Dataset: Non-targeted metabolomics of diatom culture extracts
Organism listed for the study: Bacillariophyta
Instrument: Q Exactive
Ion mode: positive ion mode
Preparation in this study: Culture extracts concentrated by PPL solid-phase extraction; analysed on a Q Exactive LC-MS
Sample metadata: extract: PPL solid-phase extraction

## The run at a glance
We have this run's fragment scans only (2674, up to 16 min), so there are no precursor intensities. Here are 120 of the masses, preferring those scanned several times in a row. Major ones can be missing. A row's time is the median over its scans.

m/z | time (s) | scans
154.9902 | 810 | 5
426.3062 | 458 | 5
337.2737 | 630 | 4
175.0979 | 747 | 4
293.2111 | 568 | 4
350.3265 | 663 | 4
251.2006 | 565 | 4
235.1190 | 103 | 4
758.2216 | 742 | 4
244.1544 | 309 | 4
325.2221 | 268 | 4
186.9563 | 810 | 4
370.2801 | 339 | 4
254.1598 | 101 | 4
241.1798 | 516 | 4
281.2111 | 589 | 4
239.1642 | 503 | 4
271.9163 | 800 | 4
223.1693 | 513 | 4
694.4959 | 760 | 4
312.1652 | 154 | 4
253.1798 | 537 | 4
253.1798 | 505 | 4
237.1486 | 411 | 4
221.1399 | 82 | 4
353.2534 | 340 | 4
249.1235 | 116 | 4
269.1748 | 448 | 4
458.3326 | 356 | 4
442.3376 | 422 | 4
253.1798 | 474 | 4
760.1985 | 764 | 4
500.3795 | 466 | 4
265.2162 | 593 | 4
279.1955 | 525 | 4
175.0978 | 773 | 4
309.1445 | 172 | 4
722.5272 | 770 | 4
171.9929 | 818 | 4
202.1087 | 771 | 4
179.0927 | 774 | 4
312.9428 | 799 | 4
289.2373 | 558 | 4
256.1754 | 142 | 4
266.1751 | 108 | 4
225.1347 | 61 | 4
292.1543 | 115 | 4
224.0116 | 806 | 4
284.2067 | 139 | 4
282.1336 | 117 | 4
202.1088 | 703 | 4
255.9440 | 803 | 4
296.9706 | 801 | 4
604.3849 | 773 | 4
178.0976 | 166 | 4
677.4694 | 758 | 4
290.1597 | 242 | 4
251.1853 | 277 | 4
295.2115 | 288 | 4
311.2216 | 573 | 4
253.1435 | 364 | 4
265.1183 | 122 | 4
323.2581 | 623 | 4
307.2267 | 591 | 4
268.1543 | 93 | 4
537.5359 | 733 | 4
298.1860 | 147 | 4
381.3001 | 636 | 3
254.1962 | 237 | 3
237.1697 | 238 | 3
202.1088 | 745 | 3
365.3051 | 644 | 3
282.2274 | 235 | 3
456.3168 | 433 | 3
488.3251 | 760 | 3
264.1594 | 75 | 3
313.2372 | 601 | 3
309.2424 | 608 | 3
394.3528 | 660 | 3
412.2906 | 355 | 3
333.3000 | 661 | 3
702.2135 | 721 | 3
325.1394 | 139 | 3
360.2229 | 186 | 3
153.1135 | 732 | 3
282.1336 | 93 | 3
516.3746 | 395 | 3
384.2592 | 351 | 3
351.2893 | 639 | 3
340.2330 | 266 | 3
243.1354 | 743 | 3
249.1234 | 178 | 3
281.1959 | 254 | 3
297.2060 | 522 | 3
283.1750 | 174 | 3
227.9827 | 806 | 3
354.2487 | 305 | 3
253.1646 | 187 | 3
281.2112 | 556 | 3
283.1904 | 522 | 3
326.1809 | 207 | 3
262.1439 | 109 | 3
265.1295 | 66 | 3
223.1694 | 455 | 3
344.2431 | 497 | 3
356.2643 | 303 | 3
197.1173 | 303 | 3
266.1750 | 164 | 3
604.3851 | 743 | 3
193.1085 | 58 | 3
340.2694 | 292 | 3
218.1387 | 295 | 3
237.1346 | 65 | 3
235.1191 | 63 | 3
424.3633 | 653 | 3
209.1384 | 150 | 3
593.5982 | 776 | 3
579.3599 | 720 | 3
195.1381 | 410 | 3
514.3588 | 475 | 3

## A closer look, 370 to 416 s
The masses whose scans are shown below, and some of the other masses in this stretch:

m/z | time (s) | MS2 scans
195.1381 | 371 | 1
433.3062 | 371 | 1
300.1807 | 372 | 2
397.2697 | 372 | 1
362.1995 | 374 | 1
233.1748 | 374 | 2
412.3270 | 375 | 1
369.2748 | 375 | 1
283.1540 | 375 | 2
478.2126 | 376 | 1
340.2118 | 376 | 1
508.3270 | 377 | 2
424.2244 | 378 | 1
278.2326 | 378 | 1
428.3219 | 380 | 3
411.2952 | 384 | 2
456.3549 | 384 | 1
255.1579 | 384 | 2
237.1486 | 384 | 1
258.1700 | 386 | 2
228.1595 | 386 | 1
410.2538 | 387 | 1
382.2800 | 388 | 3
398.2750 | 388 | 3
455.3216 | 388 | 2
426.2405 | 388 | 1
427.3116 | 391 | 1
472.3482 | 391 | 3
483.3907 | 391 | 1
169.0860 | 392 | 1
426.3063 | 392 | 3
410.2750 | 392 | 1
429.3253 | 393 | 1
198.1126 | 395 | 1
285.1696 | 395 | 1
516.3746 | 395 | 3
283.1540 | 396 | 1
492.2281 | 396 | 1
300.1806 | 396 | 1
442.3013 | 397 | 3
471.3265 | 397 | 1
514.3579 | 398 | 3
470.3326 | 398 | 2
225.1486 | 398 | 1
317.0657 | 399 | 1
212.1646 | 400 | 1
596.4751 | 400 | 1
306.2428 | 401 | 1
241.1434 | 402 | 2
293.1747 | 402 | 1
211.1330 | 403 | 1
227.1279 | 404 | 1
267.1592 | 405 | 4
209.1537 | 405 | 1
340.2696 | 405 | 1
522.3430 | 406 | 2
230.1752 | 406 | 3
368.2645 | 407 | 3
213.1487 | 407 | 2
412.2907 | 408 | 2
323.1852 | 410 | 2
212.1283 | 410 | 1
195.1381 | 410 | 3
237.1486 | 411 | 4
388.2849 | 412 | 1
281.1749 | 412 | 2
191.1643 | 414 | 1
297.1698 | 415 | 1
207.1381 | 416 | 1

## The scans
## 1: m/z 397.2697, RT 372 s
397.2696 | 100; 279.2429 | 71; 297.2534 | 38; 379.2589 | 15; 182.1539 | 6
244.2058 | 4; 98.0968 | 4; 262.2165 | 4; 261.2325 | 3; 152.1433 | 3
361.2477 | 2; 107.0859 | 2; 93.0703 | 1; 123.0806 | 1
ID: Ion C21H37N2O5+, likely [M+H]+ of C21H36N2O5; structure open.

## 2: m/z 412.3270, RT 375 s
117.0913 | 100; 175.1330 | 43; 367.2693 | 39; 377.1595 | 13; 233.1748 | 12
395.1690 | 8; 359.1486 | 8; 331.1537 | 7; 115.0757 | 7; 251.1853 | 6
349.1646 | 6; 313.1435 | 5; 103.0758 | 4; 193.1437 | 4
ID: Ion formula probably C20H46NO7+.
Assigned peaks:
  367.2693 C18H39O7+ loss of C2H7N
  251.1853 C12H27O5+
  193.1437 C9H21O4+
  175.1330 C9H19O3+
  117.0913 C6H13O2+
  115.0757 C6H11O2+
  103.0758 C5H11O2+
Chance of each structure for C20H42O7 [M+NH4]+:
  0.32 CCOCC(C)OCC(C)OCC(C)OCC(C)OCC(C)OCC(C)O
  0.15 CCOC(C)COC(C)COC(C)COC(C)COC(C)COC(C)CO
  0.53 something else

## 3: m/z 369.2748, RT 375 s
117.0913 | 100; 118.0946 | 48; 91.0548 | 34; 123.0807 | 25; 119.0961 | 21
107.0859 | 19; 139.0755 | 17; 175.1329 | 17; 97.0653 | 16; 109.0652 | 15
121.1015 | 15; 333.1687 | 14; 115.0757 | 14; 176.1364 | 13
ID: Low-mass fragments fit 117.0913 C6H13O2+, 115.0757 C6H11O2+, 109.0652 C7H9O+, 107.0859 C8H11+, 97.0653 C6H9O+, 91.0548 C7H7+. Often a marker: 91.0548 (benzyl or tropylium); isomers are possible. No formula scored well. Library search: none.

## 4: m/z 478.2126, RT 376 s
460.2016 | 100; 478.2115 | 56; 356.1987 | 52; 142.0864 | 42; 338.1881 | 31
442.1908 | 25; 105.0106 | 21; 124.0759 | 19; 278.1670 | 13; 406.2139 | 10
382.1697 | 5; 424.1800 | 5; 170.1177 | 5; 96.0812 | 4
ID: Low-mass fragments fit 142.0864 C7H12NO2+, 124.0759 C7H10NO+. Ranked ion formulas (unconfirmed): C21H38NO7P2+, score 0.48. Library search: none.

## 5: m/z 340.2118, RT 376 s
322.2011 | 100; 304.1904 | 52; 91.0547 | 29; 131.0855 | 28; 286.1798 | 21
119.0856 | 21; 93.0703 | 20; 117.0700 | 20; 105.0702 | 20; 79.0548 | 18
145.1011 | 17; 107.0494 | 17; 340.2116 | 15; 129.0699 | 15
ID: Composition C18H30NO5+; not identified further.
Assigned peaks:
  340.2116 C18H30NO5+ precursor
  145.1011 C11H13+
  131.0855 C10H11+
  129.0699 C10H9+
  119.0856 C9H11+
  117.0700 C9H9+
  107.0494 C7H7O+
  105.0702 C8H9+
  93.0703 C7H9+
  91.0547 C7H7+
  79.0548 C6H7+

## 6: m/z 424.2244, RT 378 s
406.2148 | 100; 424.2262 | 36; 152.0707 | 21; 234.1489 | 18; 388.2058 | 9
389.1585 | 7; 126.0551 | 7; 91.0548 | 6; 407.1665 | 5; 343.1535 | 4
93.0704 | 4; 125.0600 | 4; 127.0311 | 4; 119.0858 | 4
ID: Ion C23H35ClNO4+, likely [M+H]+ of C23H34ClNO4; structure open.
Assigned peaks:
  424.2262 C23H35ClNO4+ precursor
  406.2148 C23H33ClNO3+ loss of H2O
  388.2058 C23H31ClNO2+ loss of 2 H2O
  234.1489 C14H20NO2+
  152.0707 C8H10NO2+
  126.0551 C6H8NO2+
  125.0600 C7H9O2+
  93.0704 C7H9+
  91.0548 C7H7+

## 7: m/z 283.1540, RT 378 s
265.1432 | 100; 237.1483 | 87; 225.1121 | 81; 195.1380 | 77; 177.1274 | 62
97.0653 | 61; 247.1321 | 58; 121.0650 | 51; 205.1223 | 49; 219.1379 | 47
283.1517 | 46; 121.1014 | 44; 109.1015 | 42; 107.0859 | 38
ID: Composition C15H23O5+; not identified further.
Assigned peaks:
  283.1517 C15H23O5+ precursor
  225.1121 C12H17O4+ loss of C3H6O
  219.1379 C14H19O2+ loss of CH2O2 + H2O
  205.1223 C13H17O2+ loss of C2H6O3
  195.1380 C12H19O2+ loss of C3H4O3
  177.1274 C12H17O+
  121.0650 C8H9O+
  109.1015 C8H13+
  107.0859 C8H11+
  97.0653 C6H9O+

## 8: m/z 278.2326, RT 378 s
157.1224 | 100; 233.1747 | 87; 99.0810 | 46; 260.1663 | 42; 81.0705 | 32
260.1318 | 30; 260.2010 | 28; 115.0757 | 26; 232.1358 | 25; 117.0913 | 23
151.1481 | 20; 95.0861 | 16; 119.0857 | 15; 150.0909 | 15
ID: Precursor loses C2H7N to 233.1747. Low-mass fragments fit 117.0913 C6H13O2+. No formula scored well. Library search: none.

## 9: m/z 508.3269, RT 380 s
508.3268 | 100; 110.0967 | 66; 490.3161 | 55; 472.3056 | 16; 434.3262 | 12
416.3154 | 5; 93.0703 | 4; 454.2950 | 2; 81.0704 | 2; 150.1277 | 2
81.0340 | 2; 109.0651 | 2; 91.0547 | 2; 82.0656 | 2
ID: Ion C28H46NO7+, likely [M+H]+ of C28H45NO7; structure open.

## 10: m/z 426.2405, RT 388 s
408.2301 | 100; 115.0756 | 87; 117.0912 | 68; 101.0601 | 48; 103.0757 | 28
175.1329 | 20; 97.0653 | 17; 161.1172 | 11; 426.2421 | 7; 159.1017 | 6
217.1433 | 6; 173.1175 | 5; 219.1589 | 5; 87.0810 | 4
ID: Precursor loses H2O to 408.2301. Ranked ion formulas (unconfirmed): C22H37NO5P+, score 0.87; C23H37ClNO4+, score 0.09. If right, neutral C22H36NO5P, [M+H]+. If C22H37NO5P+: assigned product ions: 408.2301 C22H35NO4P+, 117.0912 C6H13O2+, 115.0756 C6H11O2+, 103.0757 C5H11O2+, 101.0601 C5H9O2+, 97.0653 C6H9O+. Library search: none.

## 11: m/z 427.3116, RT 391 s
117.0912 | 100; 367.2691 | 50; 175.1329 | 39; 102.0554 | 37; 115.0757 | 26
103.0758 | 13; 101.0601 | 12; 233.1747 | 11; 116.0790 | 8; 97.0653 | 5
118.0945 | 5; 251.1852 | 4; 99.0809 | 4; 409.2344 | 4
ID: Low-mass fragments fit 117.0912 C6H13O2+, 115.0757 C6H11O2+, 103.0758 C5H11O2+, 102.0554 C4H8NO2+, 101.0601 C5H9O2+. No formula scored well. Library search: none.

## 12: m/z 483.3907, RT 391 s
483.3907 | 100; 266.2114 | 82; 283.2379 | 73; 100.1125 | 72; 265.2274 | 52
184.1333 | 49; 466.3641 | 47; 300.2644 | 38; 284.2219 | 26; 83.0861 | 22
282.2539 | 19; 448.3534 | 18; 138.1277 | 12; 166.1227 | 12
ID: Ion C26H51N4O4+, likely [M+H]+ of C26H50N4O4; structure open.
Assigned peaks:
  483.3907 C26H51N4O4+ precursor
  466.3641 C26H48N3O4+ loss of NH3
  448.3534 C26H46N3O3+ loss of H2O + NH3
  283.2379 C16H31N2O2+
  282.2539 C16H32N3O+
  266.2114 C16H28NO2+
  265.2274 C16H29N2O+
  184.1333 C10H18NO2+
  166.1227 C10H16NO+
  138.1277 C9H16N+
  100.1125 C6H14N+
  83.0861 C6H11+
Chance of each structure for C26H50N4O4 [M+H]+:
  0.10 NC(=O)CCCCCCCCC(=O)NCCCCCCNC(=O)CCCCCCCCC(N)=O (in silico)
  0.90 something else

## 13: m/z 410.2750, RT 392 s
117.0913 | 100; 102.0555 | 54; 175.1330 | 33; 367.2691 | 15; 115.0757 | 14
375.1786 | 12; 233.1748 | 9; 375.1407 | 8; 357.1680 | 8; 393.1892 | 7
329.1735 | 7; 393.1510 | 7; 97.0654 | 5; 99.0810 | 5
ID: Ion formula probably C19H40NO8+.
Assigned peaks:
  367.2691 C18H39O7+ loss of HNCO
  233.1748 C12H25O4+
  175.1330 C9H19O3+
  117.0913 C6H13O2+
  115.0757 C6H11O2+
  102.0555 C4H8NO2+
  99.0810 C6H11O+
  97.0654 C6H9O+

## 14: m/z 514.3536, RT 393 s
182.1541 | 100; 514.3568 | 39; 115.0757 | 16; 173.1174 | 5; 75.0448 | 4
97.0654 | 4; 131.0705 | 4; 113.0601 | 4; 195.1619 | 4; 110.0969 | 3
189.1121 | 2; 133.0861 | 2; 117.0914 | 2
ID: Ranked ion formulas (unconfirmed): C31H48NO5+, score 0.59. If C31H48NO5+: fragment formulas: 182.1541 C11H20NO+, 173.1174 C9H17O3+, 131.0705 C6H11O3+, 115.0757 C6H11O2+, 97.0654 C6H9O+, 75.0448 C3H7O2+. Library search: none.

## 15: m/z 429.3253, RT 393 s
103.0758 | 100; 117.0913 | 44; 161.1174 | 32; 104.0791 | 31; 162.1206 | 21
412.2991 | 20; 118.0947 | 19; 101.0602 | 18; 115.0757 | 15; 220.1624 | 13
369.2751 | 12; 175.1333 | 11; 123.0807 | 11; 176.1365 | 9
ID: Ion formula probably C20H46NO8+. What was isolated is the M+1 isotope of that ion.

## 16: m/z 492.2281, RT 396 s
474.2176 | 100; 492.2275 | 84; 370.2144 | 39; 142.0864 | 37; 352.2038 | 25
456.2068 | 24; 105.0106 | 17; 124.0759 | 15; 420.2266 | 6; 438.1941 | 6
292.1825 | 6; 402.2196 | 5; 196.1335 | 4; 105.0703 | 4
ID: Low-mass fragments fit 142.0864 C7H12NO2+, 124.0759 C7H10NO+. Ranked ion formulas (unconfirmed): C24H40Cl2NO5+, score 0.12. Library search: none.

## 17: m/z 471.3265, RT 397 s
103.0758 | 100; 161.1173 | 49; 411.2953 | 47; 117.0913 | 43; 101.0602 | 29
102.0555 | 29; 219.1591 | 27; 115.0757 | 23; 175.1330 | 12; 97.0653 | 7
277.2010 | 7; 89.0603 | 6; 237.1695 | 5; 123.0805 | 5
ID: Low-mass fragments fit 161.1173 C8H17O3+, 117.0913 C6H13O2+, 115.0757 C6H11O2+, 103.0758 C5H11O2+, 102.0555 C4H8NO2+, 101.0602 C5H9O2+, 97.0653 C6H9O+, 89.0603 C4H9O2+. Ranked ion formulas (unconfirmed): C25H47N2O4S+, score 0.16. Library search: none.

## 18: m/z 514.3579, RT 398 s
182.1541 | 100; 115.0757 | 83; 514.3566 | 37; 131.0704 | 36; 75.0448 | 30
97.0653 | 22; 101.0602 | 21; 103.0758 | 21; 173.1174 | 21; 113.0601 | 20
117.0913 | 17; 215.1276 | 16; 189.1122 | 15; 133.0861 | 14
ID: Ion formula probably C24H52NO10+.
Assigned peaks:
  514.3566 C24H52NO10+ precursor
  215.1276 C11H19O4+
  189.1122 C9H17O4+
  182.1541 C11H20NO+
  173.1174 C9H17O3+
  133.0861 C6H13O3+
  131.0704 C6H11O3+
  117.0913 C6H13O2+
  115.0757 C6H11O2+
  113.0601 C6H9O2+
  103.0758 C5H11O2+
  101.0602 C5H9O2+
  97.0653 C6H9O+
  75.0448 C3H7O2+

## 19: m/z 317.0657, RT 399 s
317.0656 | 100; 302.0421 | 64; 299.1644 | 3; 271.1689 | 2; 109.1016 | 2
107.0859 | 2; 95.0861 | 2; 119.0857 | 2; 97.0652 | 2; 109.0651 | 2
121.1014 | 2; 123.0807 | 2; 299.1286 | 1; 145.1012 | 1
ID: Composition C16H13O7+; not identified further.

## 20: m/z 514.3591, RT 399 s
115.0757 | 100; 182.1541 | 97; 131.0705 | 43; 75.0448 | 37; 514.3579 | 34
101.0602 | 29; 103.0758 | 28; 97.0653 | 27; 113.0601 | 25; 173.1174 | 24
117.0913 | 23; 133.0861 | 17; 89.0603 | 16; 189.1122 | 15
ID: Ion formula probably C24H52NO10+.
Assigned peaks:
  514.3579 C24H52NO10+ precursor
  189.1122 C9H17O4+
  182.1541 C11H20NO+
  173.1174 C9H17O3+
  133.0861 C6H13O3+
  131.0705 C6H11O3+
  117.0913 C6H13O2+
  115.0757 C6H11O2+
  113.0601 C6H9O2+
  103.0758 C5H11O2+
  101.0602 C5H9O2+
  97.0653 C6H9O+
  89.0603 C4H9O2+
  75.0448 C3H7O2+

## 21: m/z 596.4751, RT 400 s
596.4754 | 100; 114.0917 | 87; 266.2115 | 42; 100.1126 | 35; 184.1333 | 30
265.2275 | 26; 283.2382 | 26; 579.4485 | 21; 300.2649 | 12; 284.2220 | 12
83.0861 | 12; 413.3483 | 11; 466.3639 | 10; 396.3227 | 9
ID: Ion formula probably C32H62N5O5+.
Assigned peaks:
  596.4754 C32H62N5O5+ precursor
  579.4485 C32H59N4O5+ loss of NH3
  396.3227 C22H42N3O3+
  300.2649 C16H34N3O2+
  284.2220 C16H30NO3+
  283.2382 C16H31N2O2+
  266.2115 C16H28NO2+
  265.2275 C16H29N2O+
  184.1333 C10H18NO2+
  114.0917 C6H12NO+
  100.1126 C6H14N+
  83.0861 C6H11+

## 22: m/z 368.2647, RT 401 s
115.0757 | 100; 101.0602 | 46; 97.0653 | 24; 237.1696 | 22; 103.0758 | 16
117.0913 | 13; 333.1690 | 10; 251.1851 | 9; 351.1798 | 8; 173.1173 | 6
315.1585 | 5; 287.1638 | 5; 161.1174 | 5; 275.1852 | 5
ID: Ion C17H38NO7+, likely [M+NH4]+ of C17H34O7; structure open.
Assigned peaks:
  275.1852 C14H27O5+
  237.1696 C11H25O5+
  173.1173 C9H17O3+
  161.1174 C8H17O3+
  117.0913 C6H13O2+
  115.0757 C6H11O2+
  103.0758 C5H11O2+
  101.0602 C5H9O2+
  97.0653 C6H9O+

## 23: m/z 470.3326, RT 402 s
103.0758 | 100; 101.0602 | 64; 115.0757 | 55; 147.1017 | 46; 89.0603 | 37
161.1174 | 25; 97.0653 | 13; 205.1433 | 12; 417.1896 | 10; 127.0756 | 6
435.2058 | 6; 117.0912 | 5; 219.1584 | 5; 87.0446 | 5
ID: Ranked ion formulas (unconfirmed): C22H48NO9+, score 0.61. If right, neutral C22H44O9, [M+NH4]+. If C22H48NO9+: assigned product ions: 205.1433 C10H21O4+, 161.1174 C8H17O3+, 147.1017 C7H15O3+, 127.0756 C7H11O2+, 117.0912 C6H13O2+, 115.0757 C6H11O2+, 103.0758 C5H11O2+, 101.0602 C5H9O2+, 97.0653 C6H9O+, 89.0603 C4H9O2+, 87.0446 C4H7O2+. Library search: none.

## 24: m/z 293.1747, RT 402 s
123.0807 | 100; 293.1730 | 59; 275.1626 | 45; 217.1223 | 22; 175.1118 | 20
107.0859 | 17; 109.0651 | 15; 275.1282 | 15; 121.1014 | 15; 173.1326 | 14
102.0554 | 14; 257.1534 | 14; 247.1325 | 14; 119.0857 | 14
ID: Precursor loses 2 H2O to 257.1534, C2H6O to 247.1325. Low-mass fragments fit 173.1326 C13H17+, 119.0857 C9H11+, 109.0651 C7H9O+, 107.0859 C8H11+, 102.0554 C4H8NO2+. No formula scored well. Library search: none.

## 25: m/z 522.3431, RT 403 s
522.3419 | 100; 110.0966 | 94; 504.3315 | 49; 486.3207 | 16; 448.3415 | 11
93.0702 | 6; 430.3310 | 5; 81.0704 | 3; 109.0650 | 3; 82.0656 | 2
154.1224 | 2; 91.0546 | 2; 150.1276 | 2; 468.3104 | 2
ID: Ion C29H48NO7+, likely [M+H]+ of C29H47NO7; structure open.
Assigned peaks:
  522.3419 C29H48NO7+ precursor
  110.0966 C7H12N+
  93.0702 C7H9+

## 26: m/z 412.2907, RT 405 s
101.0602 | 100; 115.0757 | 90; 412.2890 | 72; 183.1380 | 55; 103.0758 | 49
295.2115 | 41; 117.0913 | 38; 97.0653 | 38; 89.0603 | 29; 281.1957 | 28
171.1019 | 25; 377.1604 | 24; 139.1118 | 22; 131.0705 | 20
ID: Ranked ion formulas (unconfirmed): C19H42NO8+, score 0.80. If C19H42NO8+: peaks explained: 183.1380 C11H19O2+, 171.1019 C9H15O3+, 139.1118 C9H15O+, 131.0705 C6H11O3+, 117.0913 C6H13O2+, 115.0757 C6H11O2+, 103.0758 C5H11O2+, 101.0602 C5H9O2+, 97.0653 C6H9O+, 89.0603 C4H9O2+. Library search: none.

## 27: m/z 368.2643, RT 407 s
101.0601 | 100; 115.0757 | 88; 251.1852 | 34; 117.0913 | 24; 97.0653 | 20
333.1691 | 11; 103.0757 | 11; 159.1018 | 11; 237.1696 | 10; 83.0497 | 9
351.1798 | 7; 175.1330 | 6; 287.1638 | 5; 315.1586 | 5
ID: Ion C17H38NO7+, likely [M+NH4]+ of C17H34O7; structure open.
Assigned peaks:
  251.1852 C12H27O5+
  237.1696 C11H25O5+
  175.1330 C9H19O3+
  159.1018 C8H15O3+
  117.0913 C6H13O2+
  115.0757 C6H11O2+
  103.0757 C5H11O2+
  101.0601 C5H9O2+
  97.0653 C6H9O+
  83.0497 C5H7O+

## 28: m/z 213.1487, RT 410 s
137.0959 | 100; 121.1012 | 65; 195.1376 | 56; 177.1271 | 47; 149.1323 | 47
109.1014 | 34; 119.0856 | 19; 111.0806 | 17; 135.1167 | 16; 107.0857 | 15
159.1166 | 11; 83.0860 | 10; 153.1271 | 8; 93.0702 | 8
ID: Ion C12H21O3+, likely [M+H]+ of C12H20O3; structure open.
Assigned peaks:
  195.1376 C12H19O2+ loss of H2O
  177.1271 C12H17O+ loss of 2 H2O
  159.1166 C12H15+ loss of 3 H2O
  153.1271 C10H17O+ loss of C2H4O2
  149.1323 C11H17+ loss of CH2O2 + H2O
  137.0959 C9H13O+ loss of C3H8O2
  135.1167 C10H15+ loss of C2H6O3
  119.0856 C9H11+
  111.0806 C7H11O+
  109.1014 C8H13+
  107.0857 C8H11+
  93.0702 C7H9+
  83.0860 C6H11+

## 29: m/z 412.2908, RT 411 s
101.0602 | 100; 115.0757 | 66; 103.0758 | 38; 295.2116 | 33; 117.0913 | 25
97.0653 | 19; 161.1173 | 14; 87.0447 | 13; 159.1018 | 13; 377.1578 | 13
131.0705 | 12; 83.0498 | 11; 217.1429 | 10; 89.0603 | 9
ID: Ion C19H42NO8+, likely [M+NH4]+ of C19H38O8; structure open.
Assigned peaks:
  295.2116 C14H31O6+
  161.1173 C8H17O3+
  159.1018 C8H15O3+
  131.0705 C6H11O3+
  117.0913 C6H13O2+
  115.0757 C6H11O2+
  103.0758 C5H11O2+
  101.0602 C5H9O2+
  97.0653 C6H9O+
  89.0603 C4H9O2+
  87.0447 C4H7O2+
  83.0498 C5H7O+

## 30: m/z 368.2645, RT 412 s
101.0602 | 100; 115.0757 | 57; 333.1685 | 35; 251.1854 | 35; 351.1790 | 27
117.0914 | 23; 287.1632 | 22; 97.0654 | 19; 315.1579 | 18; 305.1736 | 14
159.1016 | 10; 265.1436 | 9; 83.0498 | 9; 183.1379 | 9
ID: Low-mass fragments fit 117.0914 C6H13O2+, 115.0757 C6H11O2+, 101.0602 C5H9O2+, 97.0654 C6H9O+, 83.0498 C5H7O+. No formula scored well. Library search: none.

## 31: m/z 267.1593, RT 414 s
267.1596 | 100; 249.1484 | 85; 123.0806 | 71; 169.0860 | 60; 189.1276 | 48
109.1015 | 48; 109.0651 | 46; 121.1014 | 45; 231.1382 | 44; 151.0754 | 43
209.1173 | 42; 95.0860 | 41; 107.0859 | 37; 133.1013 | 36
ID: Precursor loses H2O to 249.1484, 2 H2O to 231.1382. Low-mass fragments fit 133.1013 C10H13+, 109.1015 C8H13+, 109.0651 C7H9O+, 107.0859 C8H11+, 95.0860 C7H11+. No formula scored well. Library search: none.

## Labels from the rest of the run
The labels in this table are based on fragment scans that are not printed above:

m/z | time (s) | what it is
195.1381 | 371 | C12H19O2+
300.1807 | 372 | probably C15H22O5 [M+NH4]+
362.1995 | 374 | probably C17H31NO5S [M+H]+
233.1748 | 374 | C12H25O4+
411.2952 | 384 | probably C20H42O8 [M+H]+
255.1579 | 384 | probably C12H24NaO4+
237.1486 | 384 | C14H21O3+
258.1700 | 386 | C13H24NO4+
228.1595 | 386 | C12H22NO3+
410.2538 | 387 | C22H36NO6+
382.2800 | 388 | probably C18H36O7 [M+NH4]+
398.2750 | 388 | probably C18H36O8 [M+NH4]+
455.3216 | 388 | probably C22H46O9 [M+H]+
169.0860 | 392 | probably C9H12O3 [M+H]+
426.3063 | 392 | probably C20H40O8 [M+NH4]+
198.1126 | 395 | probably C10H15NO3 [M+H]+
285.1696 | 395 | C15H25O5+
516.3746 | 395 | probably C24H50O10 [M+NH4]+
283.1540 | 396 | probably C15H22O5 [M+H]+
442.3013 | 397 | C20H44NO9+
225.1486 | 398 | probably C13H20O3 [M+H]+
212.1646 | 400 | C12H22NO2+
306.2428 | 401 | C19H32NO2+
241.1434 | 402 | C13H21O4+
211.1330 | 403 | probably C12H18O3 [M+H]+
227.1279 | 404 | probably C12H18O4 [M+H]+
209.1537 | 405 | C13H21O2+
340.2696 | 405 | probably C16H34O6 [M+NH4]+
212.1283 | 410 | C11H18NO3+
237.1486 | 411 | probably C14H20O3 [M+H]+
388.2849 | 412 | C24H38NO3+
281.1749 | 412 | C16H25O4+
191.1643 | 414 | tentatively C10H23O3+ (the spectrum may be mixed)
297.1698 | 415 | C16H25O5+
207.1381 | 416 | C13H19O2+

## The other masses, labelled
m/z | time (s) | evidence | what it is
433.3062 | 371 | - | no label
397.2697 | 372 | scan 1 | probably C21H36N2O5 [M+H]+
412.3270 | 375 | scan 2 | tentatively C20H46NO7+
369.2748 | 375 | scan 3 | no label
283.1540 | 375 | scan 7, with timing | probably [M+H]+ of the molecule that gives 300.1807 (C15H22O5)
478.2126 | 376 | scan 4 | no label
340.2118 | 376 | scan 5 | C18H30NO5+
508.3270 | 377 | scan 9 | probably C28H45NO7 [M+H]+
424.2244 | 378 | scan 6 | probably C23H34ClNO4 [M+H]+
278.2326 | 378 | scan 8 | no label
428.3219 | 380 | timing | probably [M+NH4]+ of the molecule that gives 411.2952 (C20H42O8)
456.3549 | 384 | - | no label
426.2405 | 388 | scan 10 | no label
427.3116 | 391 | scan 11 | no label
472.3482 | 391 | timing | probably [M+NH4]+ of the molecule that gives 455.3216 (C22H46O9)
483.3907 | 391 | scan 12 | probably C26H50N4O4 [M+H]+
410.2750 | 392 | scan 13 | tentatively C19H40NO8+
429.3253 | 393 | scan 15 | perhaps an isotope peak of C20H46NO8+
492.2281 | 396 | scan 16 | no label
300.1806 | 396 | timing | probably [M+NH4]+ of the molecule that gives 283.1540 (C15H22O5)
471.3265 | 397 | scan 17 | no label
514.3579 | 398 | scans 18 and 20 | tentatively C24H52NO10+
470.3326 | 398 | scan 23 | no label
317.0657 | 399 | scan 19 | probably C16H13O7+
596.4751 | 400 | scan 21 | tentatively C32H62N5O5+
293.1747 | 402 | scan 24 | no label
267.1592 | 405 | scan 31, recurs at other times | no label (perhaps background, or a peak's tail)
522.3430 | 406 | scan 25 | probably C29H47NO7 [M+H]+
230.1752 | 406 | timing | probably [M+NH4]+ of the molecule that gives 213.1487 (C12H20O3)
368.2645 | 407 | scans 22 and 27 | probably C17H34O7 [M+NH4]+, in a PEG-type series, so probably a contaminant
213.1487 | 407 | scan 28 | probably C12H20O3 [M+H]+
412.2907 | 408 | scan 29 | probably C19H38O8 [M+NH4]+, in a PEG-type series, so probably a contaminant
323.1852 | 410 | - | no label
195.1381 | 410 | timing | probably [M+H-H2O]+ of the molecule that gives 213.1487 (C12H20O3)

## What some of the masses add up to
- At 372 s, 2 masses probably come from one molecule, C15H22O5: 300.1807 [M+NH4]+ and 283.1540 [M+H]+.
- At 384 s, 2 masses probably come from one molecule, C20H42O8: 411.2952 [M+H]+ and 428.3219 [M+NH4]+.
- At 388 s, 2 masses probably come from one molecule, C22H46O9: 455.3216 [M+H]+ and 472.3482 [M+NH4]+.
- At 396 s, 2 masses probably come from one molecule, C15H22O5: 283.1540 [M+H]+ and 300.1806 [M+NH4]+.
- At 407 s, 3 masses probably come from one molecule, C12H20O3: 213.1487 [M+H]+, 230.1752 [M+NH4]+ and 195.1381 [M+H-H2O]+.